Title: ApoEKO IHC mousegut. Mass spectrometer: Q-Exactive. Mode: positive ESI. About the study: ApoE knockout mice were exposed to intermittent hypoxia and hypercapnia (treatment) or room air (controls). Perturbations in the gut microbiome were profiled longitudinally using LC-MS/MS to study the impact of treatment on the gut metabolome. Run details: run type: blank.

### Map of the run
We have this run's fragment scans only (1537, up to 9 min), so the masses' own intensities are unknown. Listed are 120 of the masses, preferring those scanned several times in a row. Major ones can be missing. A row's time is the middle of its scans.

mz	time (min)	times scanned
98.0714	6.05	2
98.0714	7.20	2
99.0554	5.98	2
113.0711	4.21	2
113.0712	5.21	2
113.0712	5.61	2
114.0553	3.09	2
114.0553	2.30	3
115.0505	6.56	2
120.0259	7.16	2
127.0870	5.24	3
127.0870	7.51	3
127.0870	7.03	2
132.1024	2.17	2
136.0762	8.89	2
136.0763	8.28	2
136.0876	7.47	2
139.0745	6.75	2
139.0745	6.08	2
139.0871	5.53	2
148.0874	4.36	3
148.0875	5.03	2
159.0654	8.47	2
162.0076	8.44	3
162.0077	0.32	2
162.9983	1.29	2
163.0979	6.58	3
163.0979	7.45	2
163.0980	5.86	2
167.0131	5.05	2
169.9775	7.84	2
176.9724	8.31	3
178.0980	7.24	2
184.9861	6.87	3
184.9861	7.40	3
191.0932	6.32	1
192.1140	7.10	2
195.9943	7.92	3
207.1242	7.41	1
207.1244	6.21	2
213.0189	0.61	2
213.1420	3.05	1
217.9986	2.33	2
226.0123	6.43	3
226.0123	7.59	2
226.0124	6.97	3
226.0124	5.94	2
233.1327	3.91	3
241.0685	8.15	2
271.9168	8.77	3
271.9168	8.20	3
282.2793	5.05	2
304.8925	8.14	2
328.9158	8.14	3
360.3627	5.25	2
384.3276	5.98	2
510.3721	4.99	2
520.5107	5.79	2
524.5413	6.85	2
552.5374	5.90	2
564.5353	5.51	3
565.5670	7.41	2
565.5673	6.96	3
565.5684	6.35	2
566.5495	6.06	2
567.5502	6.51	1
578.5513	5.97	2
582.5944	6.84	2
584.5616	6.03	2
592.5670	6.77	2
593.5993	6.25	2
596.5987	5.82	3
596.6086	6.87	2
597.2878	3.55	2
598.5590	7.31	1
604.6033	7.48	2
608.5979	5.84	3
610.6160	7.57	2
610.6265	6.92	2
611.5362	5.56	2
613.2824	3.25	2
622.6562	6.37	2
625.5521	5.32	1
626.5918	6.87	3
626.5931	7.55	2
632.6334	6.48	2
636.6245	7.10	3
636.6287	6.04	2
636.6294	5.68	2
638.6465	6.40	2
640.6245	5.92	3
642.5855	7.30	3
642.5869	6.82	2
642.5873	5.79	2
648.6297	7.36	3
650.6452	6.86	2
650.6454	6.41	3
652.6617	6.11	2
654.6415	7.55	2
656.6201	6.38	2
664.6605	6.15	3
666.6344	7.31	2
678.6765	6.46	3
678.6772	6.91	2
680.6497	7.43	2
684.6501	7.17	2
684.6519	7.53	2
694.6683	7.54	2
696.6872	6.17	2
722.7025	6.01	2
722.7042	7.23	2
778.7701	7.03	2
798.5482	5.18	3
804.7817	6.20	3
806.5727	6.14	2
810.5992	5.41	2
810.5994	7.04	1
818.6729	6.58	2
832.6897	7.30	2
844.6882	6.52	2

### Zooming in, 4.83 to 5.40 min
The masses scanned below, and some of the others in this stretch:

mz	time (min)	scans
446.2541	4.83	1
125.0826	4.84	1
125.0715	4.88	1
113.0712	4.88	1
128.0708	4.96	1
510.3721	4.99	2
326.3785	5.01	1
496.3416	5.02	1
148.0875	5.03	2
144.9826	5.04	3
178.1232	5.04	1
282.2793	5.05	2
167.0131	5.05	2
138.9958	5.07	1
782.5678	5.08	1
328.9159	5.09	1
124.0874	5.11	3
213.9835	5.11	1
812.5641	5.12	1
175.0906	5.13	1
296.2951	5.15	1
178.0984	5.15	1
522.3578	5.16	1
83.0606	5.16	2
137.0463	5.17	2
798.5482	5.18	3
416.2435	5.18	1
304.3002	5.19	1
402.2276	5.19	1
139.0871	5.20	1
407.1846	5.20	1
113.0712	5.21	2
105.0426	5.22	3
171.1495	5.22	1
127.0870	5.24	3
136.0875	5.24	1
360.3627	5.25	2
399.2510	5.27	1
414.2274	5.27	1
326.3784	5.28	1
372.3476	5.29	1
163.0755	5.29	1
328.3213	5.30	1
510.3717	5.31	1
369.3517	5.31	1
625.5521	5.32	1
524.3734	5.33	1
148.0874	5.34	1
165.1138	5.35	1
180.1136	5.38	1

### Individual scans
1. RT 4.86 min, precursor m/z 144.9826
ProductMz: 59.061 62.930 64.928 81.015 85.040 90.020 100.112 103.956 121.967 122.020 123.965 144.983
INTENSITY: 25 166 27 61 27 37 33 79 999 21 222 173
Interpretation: Reads as inorganic or metal-containing ion. (p = 0.80)

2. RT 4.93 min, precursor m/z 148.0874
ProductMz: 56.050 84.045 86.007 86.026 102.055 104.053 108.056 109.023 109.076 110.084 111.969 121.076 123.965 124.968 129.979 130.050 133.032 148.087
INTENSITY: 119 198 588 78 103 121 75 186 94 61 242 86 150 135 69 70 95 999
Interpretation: Best ion formula, uncertain: C8H10N3+. This spectrum alone may not be enough to confirm it. Much of the strong signal is not assigned to this ion.

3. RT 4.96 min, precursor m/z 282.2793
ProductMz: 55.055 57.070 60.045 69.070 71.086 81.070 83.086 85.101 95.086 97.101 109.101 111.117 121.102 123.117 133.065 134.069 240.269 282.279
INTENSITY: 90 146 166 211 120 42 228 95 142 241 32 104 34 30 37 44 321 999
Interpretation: Ion formula C18H36NO+; adduct and structure open. (p = 1.00).
Peaks: 55.055 = C4H7+; 57.070 = C4H9+; 60.045 = C2H6NO+; 69.070 = C5H9+; 71.086 = C5H11+; 81.070 = C6H9+; 83.086 = C6H11+; 85.101 = C6H13+; 95.086 = C7H11+; 97.101 = C7H13+; 109.101 = C8H13+; 111.117 = C8H15+; 121.102 = C9H13+; 123.117 = C9H15+; 240.269 = C16H34N+; 282.279 = C18H36NO+ (precursor)

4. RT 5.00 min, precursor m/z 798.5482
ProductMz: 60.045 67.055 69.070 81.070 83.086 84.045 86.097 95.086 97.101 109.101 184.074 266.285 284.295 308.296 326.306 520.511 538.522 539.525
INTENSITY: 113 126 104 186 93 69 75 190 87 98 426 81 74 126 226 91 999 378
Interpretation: A weak lead: PI-Cer 34:0;O3, C40H80NO12P, [M+H]+. (p = 0.59).
Peaks: 60.045 = C2H6NO+; 67.055 = C5H7+; 69.070 = C5H9+; 81.070 = C6H9+; 83.086 = C6H11+; 84.045 = C4H6NO+; 86.097 = C5H12N+; 95.086 = C7H11+; 97.101 = C7H13+; 109.101 = C8H13+; 184.074 = C5H15NO4P+; 266.285 = C18H36N+; 284.295 = C18H38NO+; 308.296 = C20H38NO+; 326.306 = C20H40NO2+; 520.511 = C34H66NO2+; 538.522 = C34H68NO3+

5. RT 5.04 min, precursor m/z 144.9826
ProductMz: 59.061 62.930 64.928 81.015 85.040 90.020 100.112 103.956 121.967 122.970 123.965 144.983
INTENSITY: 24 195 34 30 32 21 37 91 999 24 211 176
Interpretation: Reads as inorganic or metal-containing ion. (p = 0.80)

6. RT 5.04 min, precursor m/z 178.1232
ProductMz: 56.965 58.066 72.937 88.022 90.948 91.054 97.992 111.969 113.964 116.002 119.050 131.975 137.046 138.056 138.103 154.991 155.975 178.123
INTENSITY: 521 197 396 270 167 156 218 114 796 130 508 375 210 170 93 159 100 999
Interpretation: Best ion formula, uncertain: C11H16NO+. This spectrum alone may not be enough to confirm it. Much of the strong signal is not assigned to this ion.

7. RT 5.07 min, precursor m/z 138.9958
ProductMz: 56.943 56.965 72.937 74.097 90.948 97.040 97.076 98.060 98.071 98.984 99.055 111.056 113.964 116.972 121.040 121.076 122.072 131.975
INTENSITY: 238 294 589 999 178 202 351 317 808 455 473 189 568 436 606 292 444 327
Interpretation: Not annotated.

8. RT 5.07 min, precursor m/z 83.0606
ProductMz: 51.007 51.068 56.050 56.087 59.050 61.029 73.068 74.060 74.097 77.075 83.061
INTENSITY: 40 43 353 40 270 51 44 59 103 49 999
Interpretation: Tentatively Fomepizole, Cc1cn[nH]c1 (C4H6N2, [M+H]+).

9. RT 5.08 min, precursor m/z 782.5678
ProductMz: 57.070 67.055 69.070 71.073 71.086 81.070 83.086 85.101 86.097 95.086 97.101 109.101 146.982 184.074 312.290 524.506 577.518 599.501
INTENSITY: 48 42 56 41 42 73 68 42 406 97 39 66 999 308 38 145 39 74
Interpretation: Ion C42H82NNaO8P+, likely [M+Na]+ of C42H82NO8P; structure open. (p = 0.73). Class: Glycerophospholipids.
Peaks: 57.070 = C4H9+; 67.055 = C5H7+; 69.070 = C5H9+; 71.086 = C5H11+; 81.070 = C6H9+; 83.086 = C6H11+; 85.101 = C6H13+; 86.097 = C5H12N+; 95.086 = C7H11+; 109.101 = C8H13+; 146.982 = C2H5NaO4P+; 524.506 = C33H66NO3+; 599.501 = C37H68NaO4+

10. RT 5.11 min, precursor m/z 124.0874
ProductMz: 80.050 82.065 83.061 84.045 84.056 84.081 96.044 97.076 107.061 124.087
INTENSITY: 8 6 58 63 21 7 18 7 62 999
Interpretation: Ion formula C6H10N3+; adduct and structure open. (p = 1.00). Class: Diazines.
Peaks: 80.050 = C5H6N+; 82.065 = C5H8N+; 83.061 = C4H7N2+; 84.056 = C3H6N3+; 84.081 = C5H10N+; 97.076 = C5H9N2+; 107.061 = C6H7N2+; 124.087 = C6H10N3+ (precursor)

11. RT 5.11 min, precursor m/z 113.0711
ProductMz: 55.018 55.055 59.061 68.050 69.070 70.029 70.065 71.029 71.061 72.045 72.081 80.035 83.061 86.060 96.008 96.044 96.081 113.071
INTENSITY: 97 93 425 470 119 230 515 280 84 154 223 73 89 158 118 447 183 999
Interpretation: Ion formula C5H9N2O+; adduct and structure open. (p = 0.98).
Peaks: 55.018 = C3H3O+; 55.055 = C4H7+; 59.061 = C2H7N2+; 68.050 = C4H6N+; 70.029 = C3H4NO+; 70.065 = C4H8N+; 71.061 = C3H7N2+; 72.045 = C3H6NO+; 83.061 = C4H7N2+; 86.060 = C4H8NO+; 96.044 = C5H6NO+; 113.071 = C5H9N2O+ (precursor)

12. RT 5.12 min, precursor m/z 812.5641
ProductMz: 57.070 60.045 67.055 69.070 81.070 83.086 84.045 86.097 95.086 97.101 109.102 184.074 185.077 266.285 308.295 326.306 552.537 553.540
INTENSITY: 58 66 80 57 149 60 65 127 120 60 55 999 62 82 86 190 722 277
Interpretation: Ion C41H83NO12P+, likely [M+H]+ of C41H82NO12P; structure open. (p = 0.96). Class: Sphingolipids.
Peaks: 57.070 = C4H9+; 60.045 = C2H6NO+; 67.055 = C5H7+; 69.070 = C5H9+; 81.070 = C6H9+; 83.086 = C6H11+; 84.045 = C4H6NO+; 86.097 = C5H12N+; 95.086 = C7H11+; 97.101 = C7H13+; 109.102 = C8H13+; 184.074 = C5H15NO4P+; 266.285 = C18H36N+; 308.295 = C20H38NO+; 326.306 = C20H40NO2+; 552.537 = C35H70NO3+

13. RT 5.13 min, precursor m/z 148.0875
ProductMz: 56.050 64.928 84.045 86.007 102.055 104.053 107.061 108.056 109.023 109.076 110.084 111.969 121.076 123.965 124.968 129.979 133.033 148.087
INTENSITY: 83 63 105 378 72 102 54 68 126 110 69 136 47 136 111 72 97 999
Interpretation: Best ion formula, uncertain: C8H10N3+. This spectrum alone may not be enough to confirm it.

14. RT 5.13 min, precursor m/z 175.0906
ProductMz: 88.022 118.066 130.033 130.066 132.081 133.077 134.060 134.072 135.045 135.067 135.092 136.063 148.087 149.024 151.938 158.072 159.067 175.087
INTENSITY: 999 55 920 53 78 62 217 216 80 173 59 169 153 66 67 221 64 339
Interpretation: Losses from the precursor: C2H7N to 130.033.

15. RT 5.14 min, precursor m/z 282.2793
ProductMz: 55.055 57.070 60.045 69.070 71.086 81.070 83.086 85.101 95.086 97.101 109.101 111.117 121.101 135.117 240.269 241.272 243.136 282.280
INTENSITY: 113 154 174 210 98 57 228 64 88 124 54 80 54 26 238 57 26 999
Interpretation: Ion formula C18H36NO+; adduct and structure open. (p = 1.00).
Peaks: 55.055 = C4H7+; 57.070 = C4H9+; 60.045 = C2H6NO+; 69.070 = C5H9+; 71.086 = C5H11+; 81.070 = C6H9+; 83.086 = C6H11+; 85.101 = C6H13+; 95.086 = C7H11+; 97.101 = C7H13+; 109.101 = C8H13+; 111.117 = C8H15+; 121.101 = C9H13+; 135.117 = C10H15+; 240.269 = C16H34N+; 282.280 = C18H36NO+ (precursor)

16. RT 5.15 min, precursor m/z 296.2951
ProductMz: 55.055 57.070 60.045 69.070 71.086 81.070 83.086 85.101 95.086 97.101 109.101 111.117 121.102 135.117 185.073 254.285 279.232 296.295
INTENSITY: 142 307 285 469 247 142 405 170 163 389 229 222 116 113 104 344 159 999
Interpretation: Ion formula C19H38NO+; adduct and structure open. (p = 0.98).
Peaks: 55.055 = C4H7+; 57.070 = C4H9+; 60.045 = C2H6NO+; 69.070 = C5H9+; 71.086 = C5H11+; 81.070 = C6H9+; 83.086 = C6H11+; 85.101 = C6H13+; 95.086 = C7H11+; 97.101 = C7H13+; 109.101 = C8H13+; 111.117 = C8H15+; 121.102 = C9H13+; 135.117 = C10H15+; 254.285 = C17H36N+; 296.295 = C19H38NO+ (precursor)

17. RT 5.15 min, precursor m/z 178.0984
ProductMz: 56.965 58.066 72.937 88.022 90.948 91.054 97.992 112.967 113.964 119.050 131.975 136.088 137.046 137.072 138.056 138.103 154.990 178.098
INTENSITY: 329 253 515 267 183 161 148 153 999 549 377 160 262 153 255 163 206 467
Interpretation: Best ion formula, uncertain: C9H12N3O+.

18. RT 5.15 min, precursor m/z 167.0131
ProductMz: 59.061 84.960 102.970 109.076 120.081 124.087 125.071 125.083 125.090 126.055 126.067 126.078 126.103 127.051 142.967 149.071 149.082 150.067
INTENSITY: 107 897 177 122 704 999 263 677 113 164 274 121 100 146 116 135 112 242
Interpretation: Reads as inorganic or metal-containing ion. This scan alone may not settle the call. (p = 0.78)

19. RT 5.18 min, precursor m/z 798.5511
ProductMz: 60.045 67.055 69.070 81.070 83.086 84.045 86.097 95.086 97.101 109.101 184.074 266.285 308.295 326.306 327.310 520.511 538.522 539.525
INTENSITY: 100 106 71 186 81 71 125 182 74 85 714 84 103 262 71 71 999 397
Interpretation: Ion C40H81NO12P+, likely [M+H]+ of C40H80NO12P; structure open. (p = 0.97). Class: Sphingolipids.
Peaks: 60.045 = C2H6NO+; 67.055 = C5H7+; 69.070 = C5H9+; 81.070 = C6H9+; 83.086 = C6H11+; 84.045 = C4H6NO+; 86.097 = C5H12N+; 95.086 = C7H11+; 97.101 = C7H13+; 109.101 = C8H13+; 184.074 = C5H15NO4P+; 266.285 = C18H36N+; 308.295 = C20H38NO+; 326.306 = C20H40NO2+; 520.511 = C34H66NO2+; 538.522 = C34H68NO3+

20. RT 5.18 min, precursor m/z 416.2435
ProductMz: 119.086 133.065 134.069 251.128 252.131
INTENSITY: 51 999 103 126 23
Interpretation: Ion C24H34NO5+, likely [M+NH4]+ of C24H30O5; structure open. (p = 0.92).
Peaks: 119.086 = C9H11+; 133.065 = C9H9O+; 251.128 = C14H19O4+

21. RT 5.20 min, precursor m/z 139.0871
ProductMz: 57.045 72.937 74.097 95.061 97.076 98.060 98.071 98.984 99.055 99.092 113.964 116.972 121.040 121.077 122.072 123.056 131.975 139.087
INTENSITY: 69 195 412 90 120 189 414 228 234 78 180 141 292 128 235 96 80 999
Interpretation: Best ion formula, uncertain: C7H11N2O+.

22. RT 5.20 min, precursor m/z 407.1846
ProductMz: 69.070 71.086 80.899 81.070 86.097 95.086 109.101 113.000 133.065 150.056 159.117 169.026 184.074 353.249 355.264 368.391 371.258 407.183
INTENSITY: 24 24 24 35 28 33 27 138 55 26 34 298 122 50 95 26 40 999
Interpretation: Low-mass fragments fit 159.117 C12H15+, 109.101 C8H13+, 95.086 C7H11+, 86.097 C5H12N+, 81.070 C6H9+, 71.086 C5H11+, 69.070 C5H9+.

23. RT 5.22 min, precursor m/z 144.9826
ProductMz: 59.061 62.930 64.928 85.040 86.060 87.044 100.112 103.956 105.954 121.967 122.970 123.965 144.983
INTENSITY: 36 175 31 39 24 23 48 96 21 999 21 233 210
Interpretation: Reads as inorganic or metal-containing ion. (p = 0.80)

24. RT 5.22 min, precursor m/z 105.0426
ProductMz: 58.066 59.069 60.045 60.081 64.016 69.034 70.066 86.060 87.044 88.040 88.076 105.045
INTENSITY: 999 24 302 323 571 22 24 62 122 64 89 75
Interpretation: Ion formula C4H6N2Na+; adduct and structure open. Another ion of the same compound would help confirm this.

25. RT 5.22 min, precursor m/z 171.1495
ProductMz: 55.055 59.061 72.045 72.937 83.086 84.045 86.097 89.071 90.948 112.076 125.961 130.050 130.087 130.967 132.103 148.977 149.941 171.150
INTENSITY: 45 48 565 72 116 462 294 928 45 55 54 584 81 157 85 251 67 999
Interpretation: Ion C9H19N2O+, likely [M+H]+ of C9H18N2O; structure open. (p = 0.85).
Peaks: 55.055 = C4H7+; 59.061 = C2H7N2+; 72.045 = C3H6NO+; 83.086 = C6H11+; 84.045 = C4H6NO+; 86.097 = C5H12N+; 89.071 = C3H9N2O+; 112.076 = C6H10NO+; 171.150 = C9H19N2O+ (precursor)
Candidates for C9H18N2O [M+H]+, with the chance of each: 3-Cyclohexyl-1,1-dimethylurea, CN(C)C(=O)NC1CCCCC1: 43%; none of these: 57%

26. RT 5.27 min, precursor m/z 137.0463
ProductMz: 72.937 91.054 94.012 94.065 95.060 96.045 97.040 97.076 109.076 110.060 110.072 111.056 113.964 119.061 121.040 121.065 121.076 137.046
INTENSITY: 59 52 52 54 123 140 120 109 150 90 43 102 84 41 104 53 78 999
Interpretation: Best ion formula, uncertain: C5H5N4O+.

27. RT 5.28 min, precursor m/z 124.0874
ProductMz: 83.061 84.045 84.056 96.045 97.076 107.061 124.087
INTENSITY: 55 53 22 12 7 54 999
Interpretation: Ion formula C6H10N3+; adduct and structure open. (p = 1.00).
Peaks: 83.061 = C4H7N2+; 84.056 = C3H6N3+; 97.076 = C5H9N2+; 107.061 = C6H7N2+; 124.087 = C6H10N3+ (precursor)

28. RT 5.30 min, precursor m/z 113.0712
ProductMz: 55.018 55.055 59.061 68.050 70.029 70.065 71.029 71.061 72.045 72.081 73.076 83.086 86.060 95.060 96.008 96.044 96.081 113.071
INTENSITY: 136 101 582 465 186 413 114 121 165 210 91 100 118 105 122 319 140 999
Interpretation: Best ion formula, uncertain: C5H9N2O+. (p = 0.75).
Peaks: 55.018 = C3H3O+; 55.055 = C4H7+; 59.061 = C2H7N2+; 68.050 = C4H6N+; 70.029 = C3H4NO+; 70.065 = C4H8N+; 71.061 = C3H7N2+; 72.045 = C3H6NO+; 86.060 = C4H8NO+; 95.060 = C5H7N2+; 96.044 = C5H6NO+; 113.071 = C5H9N2O+ (precursor)

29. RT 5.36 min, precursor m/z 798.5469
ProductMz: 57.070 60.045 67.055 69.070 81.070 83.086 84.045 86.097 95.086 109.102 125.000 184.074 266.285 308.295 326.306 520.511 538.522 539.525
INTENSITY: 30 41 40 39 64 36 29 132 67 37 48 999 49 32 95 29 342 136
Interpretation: Ion C40H81NO12P+, likely [M+H]+ of C40H80NO12P; structure open. (p = 0.97). Class: Sphingolipids.
Peaks: 60.045 = C2H6NO+; 81.070 = C6H9+; 86.097 = C5H12N+; 95.086 = C7H11+; 125.000 = C2H6O4P+; 184.074 = C5H15NO4P+; 266.285 = C18H36N+; 326.306 = C20H40NO2+; 538.522 = C34H68NO3+

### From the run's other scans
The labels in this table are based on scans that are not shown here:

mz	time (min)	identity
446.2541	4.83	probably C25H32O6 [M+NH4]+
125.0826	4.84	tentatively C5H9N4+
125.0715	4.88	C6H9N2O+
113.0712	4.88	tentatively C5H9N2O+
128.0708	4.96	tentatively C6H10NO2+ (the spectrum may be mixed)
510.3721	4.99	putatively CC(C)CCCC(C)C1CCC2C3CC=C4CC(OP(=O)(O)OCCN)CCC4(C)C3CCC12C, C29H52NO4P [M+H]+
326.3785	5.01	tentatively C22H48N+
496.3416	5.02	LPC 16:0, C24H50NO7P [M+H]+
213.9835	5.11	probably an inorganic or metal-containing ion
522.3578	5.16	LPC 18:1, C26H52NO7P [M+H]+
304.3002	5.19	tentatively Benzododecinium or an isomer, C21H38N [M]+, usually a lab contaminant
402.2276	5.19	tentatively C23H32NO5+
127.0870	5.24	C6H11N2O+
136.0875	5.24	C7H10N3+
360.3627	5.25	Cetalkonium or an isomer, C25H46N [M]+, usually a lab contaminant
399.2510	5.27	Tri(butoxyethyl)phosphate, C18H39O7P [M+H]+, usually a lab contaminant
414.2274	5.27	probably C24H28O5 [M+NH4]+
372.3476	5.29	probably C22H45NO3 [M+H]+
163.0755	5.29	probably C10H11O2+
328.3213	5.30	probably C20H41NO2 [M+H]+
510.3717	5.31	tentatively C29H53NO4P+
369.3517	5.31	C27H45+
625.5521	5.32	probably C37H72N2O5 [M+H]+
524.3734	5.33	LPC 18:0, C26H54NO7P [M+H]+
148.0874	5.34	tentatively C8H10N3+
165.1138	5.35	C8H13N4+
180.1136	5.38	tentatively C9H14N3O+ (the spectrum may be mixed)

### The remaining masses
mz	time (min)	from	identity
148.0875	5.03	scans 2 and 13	tentatively C8H10N3+ (the spectrum may be mixed)
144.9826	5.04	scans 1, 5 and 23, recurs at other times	probably an inorganic or metal-containing ion (perhaps background, or a peak's tail)
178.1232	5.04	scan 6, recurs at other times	tentatively C11H16NO+ (the spectrum may be mixed) (perhaps background, or a peak's tail)
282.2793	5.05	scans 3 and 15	C18H36NO+
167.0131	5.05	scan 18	probably an inorganic or metal-containing ion
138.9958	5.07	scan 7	no label
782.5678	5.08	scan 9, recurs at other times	probably C42H82NO8P [M+Na]+ (perhaps background, or a peak's tail)
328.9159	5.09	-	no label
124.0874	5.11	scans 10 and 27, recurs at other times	C6H10N3+ (perhaps background, or a peak's tail)
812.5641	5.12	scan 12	probably C41H82NO12P [M+H]+
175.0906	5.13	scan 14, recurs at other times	no label (perhaps background, or a peak's tail)
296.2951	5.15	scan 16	C19H38NO+
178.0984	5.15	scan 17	tentatively C9H12N3O+
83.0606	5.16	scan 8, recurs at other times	tentatively Fomepizole, C4H6N2 [M+H]+ (perhaps background, or a peak's tail)
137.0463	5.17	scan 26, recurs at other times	tentatively C5H5N4O+ (perhaps background, or a peak's tail)
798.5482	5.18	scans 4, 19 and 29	tentatively PI-Cer 34:0;O3, C40H80NO12P [M+H]+
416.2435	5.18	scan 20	probably C24H30O5 [M+NH4]+
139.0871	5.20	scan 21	tentatively C7H11N2O+
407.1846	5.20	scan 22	no label
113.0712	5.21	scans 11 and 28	C5H9N2O+
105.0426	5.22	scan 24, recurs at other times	probably C4H6N2Na+ (perhaps background, or a peak's tail)
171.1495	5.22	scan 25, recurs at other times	probably C9H18N2O [M+H]+ (perhaps background, or a peak's tail)
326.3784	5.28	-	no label